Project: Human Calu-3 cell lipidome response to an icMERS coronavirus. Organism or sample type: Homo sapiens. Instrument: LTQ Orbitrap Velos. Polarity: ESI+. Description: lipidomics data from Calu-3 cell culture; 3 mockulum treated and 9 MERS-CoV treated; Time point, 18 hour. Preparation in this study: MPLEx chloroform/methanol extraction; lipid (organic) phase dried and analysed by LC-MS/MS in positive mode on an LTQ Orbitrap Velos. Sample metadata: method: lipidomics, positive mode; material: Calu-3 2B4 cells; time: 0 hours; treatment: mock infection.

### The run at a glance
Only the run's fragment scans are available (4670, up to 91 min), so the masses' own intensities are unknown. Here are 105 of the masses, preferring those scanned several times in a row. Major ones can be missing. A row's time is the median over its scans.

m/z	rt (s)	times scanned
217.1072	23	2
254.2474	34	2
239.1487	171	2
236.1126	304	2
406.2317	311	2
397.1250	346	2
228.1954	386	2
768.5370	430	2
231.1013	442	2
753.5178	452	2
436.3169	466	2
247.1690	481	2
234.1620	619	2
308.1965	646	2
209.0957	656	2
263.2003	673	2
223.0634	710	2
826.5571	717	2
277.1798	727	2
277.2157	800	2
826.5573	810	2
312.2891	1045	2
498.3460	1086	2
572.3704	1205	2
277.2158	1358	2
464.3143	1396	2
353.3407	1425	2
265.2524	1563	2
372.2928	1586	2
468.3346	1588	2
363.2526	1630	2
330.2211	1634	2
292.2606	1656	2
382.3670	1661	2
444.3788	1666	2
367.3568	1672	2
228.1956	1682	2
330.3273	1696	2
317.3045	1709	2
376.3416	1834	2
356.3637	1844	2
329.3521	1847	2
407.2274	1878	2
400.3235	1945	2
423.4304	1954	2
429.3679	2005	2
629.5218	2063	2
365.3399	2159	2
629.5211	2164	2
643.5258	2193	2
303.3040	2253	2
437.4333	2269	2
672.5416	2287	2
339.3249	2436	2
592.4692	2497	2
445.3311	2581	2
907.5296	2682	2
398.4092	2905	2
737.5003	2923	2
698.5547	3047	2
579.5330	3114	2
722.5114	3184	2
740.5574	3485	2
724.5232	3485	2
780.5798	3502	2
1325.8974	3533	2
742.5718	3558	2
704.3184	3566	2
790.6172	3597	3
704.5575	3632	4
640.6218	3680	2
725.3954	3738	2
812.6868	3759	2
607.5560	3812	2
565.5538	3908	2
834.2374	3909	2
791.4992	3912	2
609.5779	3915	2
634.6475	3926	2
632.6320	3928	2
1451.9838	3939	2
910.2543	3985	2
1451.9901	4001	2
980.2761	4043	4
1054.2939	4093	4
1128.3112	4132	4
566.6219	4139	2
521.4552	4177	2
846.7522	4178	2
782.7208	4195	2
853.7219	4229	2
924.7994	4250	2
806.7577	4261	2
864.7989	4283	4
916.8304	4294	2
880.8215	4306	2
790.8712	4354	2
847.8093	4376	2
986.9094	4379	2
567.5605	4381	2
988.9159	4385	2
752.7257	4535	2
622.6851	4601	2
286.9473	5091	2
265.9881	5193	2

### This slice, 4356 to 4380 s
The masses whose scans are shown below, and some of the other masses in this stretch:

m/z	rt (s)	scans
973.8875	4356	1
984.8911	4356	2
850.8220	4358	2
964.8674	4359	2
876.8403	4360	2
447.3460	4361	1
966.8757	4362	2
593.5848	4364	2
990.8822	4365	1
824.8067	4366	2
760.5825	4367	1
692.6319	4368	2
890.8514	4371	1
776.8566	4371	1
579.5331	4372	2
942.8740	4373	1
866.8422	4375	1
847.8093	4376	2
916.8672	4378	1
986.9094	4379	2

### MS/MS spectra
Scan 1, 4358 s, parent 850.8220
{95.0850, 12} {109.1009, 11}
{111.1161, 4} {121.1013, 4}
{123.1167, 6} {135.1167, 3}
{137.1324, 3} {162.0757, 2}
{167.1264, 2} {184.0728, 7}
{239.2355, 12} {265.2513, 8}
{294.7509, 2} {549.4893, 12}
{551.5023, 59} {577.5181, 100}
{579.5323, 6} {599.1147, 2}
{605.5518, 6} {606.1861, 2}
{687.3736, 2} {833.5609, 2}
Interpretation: Ion formula probably C54H108NO5+. A better scan would help confirm this. Some main peaks are unassigned, so the spectrum may be mixed.

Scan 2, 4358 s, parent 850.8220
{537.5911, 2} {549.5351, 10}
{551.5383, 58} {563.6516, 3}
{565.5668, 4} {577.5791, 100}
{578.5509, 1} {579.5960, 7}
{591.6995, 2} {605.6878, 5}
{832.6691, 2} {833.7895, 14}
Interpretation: Ion formula probably C54H108NO5+. A better scan would help confirm this. Confidence 0.82.
Peak assignments:
551.5383 = C36H71O3+

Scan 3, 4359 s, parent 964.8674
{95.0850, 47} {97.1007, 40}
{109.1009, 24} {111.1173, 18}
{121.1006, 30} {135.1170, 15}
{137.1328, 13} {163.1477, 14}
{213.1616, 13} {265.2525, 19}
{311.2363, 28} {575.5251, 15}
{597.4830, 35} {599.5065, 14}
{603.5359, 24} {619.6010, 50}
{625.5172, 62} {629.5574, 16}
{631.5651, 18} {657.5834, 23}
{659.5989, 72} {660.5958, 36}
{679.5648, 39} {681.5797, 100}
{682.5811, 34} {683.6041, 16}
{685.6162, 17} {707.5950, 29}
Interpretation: Ion formula probably C63H114NO5+. Confidence 0.80. Likely class: Glycerolipids.
Peak assignments:
707.5950 = C47H79O4+
681.5797 = C45H77O4+
679.5648 = C45H75O4+
657.5834 = C43H77O4+
631.5651 = C41H75O4+
625.5172 = C41H69O4+
619.6010 = C41H79O3+
603.5359 = C39H71O4+
575.5251 = C37H69NO3+•
311.2363 = C22H31O+
265.2525 = C18H33O+
163.1477 = C12H19+
137.1328 = C10H17+
135.1170 = C10H15+
121.1006 = C9H13+
111.1173 = C8H15+
109.1009 = C8H13+
97.1007 = C7H13+
95.0850 = C7H11+

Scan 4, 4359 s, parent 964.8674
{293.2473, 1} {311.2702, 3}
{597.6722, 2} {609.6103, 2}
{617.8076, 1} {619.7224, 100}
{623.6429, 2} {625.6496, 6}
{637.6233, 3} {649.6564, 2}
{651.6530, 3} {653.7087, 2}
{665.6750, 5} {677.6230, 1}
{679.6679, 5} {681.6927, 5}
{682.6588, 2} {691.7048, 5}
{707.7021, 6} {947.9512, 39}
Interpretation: Ion formula probably C63H114NO5+. A better scan would help confirm this.

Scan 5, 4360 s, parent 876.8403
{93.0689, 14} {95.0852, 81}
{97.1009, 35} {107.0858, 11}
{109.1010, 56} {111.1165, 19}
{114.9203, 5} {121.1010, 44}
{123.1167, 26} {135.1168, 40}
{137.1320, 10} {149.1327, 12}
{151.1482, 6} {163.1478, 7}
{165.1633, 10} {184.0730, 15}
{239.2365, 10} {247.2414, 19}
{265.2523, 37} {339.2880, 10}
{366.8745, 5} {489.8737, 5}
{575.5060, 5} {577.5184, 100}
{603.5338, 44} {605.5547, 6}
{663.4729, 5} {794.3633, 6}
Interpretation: Small ions: 165.1633 C12H21+, 163.1478 C12H19+, 151.1482 C11H19+, 149.1327 C11H17+, 137.1320 C10H17+, 135.1168 C10H15+, 123.1167 C9H15+, 121.1010 C9H13+, 111.1165 C8H15+, 109.1010 C8H13+, 107.0858 C8H11+, 97.1009 C7H13+, 95.0852 C7H11+.

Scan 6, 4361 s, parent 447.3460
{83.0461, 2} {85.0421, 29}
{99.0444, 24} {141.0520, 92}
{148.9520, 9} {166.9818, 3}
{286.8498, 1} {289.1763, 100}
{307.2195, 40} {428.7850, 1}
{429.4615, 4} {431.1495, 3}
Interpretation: Ion formula probably C28H47O4+. Some main peaks are unassigned, so the spectrum may be mixed.

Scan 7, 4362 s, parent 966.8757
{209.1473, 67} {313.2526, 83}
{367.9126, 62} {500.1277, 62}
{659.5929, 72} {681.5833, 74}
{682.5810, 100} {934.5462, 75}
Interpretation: Ion formula probably C63H114NO5+. What was isolated is the M+2 isotope of that ion.

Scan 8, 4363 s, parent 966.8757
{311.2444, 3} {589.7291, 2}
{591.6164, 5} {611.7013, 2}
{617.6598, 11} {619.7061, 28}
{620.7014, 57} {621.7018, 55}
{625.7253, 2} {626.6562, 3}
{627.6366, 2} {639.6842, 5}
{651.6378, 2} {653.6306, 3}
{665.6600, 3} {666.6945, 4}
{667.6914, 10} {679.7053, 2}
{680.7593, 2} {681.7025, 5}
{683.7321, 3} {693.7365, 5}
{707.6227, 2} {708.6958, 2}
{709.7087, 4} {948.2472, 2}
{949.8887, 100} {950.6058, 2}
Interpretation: Ion formula probably C63H114NO5+. What was isolated is the M+2 isotope of that ion.

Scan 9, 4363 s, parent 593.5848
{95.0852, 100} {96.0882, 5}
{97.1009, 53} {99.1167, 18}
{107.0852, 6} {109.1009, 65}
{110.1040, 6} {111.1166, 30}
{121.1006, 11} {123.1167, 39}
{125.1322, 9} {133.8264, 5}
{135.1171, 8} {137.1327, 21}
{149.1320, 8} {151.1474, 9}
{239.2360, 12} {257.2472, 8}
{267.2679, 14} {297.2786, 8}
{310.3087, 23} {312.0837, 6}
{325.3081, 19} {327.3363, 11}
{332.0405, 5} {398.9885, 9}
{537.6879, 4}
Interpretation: Candidate ion formulas, none certain: C39H77O3+, score 0.77. Top candidate: [M+H]+ of C39H76O3. Assuming C39H77O3+: assigned ions: 297.2786 C19H37O2+, 267.2679 C18H35O+, 257.2472 C16H33O2+, 239.2360 C16H31O+, 151.1474 C11H19+, 149.1320 C11H17+, 137.1327 C10H17+, 135.1171 C10H15+, 125.1322 C9H17+, 123.1167 C9H15+, 121.1006 C9H13+, 111.1166 C8H15+, 109.1009 C8H13+, 107.0852 C8H11+, 99.1167 C7H15+, 97.1009 C7H13+, 95.0852 C7H11+.

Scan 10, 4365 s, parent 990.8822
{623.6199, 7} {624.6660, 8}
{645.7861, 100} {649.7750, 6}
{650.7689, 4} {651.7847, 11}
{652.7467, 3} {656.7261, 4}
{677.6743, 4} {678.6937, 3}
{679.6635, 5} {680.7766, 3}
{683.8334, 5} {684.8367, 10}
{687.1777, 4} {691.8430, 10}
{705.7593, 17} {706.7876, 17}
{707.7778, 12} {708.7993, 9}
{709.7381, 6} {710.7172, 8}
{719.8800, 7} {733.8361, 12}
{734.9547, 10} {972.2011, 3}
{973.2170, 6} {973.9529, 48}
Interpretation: Ion formula probably C65H116NO5+. A better scan would help confirm this.

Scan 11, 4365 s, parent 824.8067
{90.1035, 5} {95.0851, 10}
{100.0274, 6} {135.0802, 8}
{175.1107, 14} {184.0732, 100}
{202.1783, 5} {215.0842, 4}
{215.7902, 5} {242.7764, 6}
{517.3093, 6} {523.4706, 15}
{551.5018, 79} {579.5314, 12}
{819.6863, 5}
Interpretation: Small ions: 135.0802 C9H11O+, 95.0851 C7H11+.

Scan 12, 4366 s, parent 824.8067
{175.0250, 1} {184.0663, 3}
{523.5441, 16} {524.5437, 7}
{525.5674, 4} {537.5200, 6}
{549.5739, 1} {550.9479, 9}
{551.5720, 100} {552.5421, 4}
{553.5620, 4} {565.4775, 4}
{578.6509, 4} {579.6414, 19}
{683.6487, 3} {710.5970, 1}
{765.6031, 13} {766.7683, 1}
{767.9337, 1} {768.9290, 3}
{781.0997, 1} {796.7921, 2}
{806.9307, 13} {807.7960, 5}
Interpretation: Ion formula probably C52H106NO5+. A better scan would help confirm this.

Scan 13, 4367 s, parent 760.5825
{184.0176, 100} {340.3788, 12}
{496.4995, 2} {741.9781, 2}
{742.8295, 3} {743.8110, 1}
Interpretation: The ion is C42H83NO8P+. A better scan would help confirm this.

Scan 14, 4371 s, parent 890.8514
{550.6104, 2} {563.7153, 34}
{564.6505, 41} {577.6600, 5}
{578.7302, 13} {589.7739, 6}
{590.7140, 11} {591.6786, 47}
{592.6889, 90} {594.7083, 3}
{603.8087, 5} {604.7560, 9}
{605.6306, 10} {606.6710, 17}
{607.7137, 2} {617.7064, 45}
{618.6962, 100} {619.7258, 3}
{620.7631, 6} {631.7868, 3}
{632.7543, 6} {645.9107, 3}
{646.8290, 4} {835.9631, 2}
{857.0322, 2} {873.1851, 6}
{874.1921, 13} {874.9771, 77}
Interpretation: Ion formula probably C57H112NO5+. A better scan would help confirm this.

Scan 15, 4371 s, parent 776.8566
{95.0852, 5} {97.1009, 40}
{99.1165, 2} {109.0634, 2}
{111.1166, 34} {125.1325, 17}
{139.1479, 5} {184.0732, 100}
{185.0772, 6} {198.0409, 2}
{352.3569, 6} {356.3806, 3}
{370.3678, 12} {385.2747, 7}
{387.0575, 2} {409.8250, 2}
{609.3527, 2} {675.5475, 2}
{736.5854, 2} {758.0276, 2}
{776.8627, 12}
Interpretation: Small ions: 125.1325 C9H17+, 111.1166 C8H15+, 97.1009 C7H13+.

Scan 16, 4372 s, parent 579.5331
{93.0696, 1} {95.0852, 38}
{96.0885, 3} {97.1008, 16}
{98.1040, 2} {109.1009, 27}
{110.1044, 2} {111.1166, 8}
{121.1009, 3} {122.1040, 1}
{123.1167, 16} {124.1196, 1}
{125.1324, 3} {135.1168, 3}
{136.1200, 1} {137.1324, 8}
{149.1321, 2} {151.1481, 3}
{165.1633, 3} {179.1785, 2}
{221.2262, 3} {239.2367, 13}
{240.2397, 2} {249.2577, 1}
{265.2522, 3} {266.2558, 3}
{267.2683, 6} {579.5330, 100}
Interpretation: Ion formula probably C37H71O4+.
Peak assignments:
579.5330 = C37H71O4+ precursor
267.2683 = C18H35O+
265.2522 = C18H33O+
239.2367 = C16H31O+
221.2262 = C16H29+
165.1633 = C12H21+
151.1481 = C11H19+
149.1321 = C11H17+
137.1324 = C10H17+
135.1168 = C10H15+
125.1324 = C9H17+
123.1167 = C9H15+
121.1009 = C9H13+
111.1166 = C8H15+
109.1009 = C8H13+
97.1008 = C7H13+
95.0852 = C7H11+

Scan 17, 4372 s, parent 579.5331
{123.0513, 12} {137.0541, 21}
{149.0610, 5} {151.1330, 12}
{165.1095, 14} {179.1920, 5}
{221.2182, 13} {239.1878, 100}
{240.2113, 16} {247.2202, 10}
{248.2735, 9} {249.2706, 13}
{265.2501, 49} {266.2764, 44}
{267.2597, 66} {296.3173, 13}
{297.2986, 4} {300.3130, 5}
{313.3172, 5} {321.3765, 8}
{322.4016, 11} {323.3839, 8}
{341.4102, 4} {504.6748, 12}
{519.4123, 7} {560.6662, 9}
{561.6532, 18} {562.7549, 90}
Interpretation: The ion is C37H71O4+. A better scan would help confirm this.

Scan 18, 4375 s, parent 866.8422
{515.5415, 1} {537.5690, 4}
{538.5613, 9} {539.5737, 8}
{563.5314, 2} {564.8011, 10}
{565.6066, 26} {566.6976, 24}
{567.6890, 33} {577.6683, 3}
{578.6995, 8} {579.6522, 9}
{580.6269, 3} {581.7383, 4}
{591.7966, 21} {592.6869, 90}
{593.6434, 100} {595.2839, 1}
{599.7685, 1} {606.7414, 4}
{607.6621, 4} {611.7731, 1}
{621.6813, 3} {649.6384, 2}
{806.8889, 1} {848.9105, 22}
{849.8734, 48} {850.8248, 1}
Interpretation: Ion formula probably C55H110NO5+. What was isolated is the M+2 isotope of that ion.

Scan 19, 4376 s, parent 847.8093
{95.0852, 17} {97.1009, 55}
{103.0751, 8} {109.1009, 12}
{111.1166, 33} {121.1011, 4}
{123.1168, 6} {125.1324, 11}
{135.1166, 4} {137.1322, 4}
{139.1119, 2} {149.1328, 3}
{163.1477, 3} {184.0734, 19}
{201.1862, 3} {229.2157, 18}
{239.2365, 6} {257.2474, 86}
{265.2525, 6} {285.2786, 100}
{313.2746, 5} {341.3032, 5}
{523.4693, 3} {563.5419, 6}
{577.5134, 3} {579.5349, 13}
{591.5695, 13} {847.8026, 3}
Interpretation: Ion formula probably C55H107O5+.
Peak assignments:
847.8026 = C55H107O5+ precursor
591.5695 = C39H75O3+
579.5349 = C37H71O4+
341.3032 = C21H41O3+
313.2746 = C19H37O3+
285.2786 = C18H37O2+
265.2525 = C18H33O+
257.2474 = C16H33O2+
239.2365 = C16H31O+
229.2157 = C14H29O2+
135.1166 = C10H15+
125.1324 = C9H17+
123.1168 = C9H15+
111.1166 = C8H15+
109.1009 = C8H13+
103.0751 = C5H11O2+
97.1009 = C7H13+
95.0852 = C7H11+

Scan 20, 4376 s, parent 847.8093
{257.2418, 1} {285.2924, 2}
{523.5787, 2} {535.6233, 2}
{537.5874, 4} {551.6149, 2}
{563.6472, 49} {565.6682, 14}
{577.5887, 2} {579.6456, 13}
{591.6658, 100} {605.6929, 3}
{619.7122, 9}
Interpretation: Ion formula probably C55H107O5+. A better scan would help confirm this.

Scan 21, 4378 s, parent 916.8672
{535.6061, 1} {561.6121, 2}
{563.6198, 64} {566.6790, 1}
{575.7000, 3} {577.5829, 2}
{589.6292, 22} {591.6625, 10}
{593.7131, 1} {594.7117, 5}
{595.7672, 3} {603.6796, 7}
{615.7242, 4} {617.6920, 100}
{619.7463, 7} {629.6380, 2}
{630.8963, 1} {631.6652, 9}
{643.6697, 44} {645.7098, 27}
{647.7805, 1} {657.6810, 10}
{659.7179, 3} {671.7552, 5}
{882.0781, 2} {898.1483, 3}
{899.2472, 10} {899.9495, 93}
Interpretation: Ion formula probably C59H114NO5+.

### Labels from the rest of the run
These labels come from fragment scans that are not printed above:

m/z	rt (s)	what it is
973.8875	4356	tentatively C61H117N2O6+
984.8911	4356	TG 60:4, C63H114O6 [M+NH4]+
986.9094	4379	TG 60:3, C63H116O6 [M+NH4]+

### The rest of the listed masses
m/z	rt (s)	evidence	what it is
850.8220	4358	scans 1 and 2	tentatively C54H108NO5+ (the spectrum may be mixed)
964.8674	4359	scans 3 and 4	tentatively C63H114NO5+
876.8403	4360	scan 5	no label
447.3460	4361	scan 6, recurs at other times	tentatively C28H47O4+ (the spectrum may be mixed) (perhaps background, or a peak's tail)
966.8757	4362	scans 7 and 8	perhaps an isotope peak of C63H114NO5+
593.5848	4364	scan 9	no label
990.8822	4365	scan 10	tentatively C65H116NO5+
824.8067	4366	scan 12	tentatively C52H106NO5+
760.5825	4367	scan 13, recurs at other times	probably C42H83NO8P+ (perhaps background, or a peak's tail)
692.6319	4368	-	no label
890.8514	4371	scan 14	tentatively C57H112NO5+
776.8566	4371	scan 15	no label
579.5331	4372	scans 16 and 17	tentatively C37H71O4+
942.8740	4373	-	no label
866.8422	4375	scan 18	perhaps an isotope peak of C55H110NO5+
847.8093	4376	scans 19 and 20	tentatively C55H107O5+
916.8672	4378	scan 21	tentatively C59H114NO5+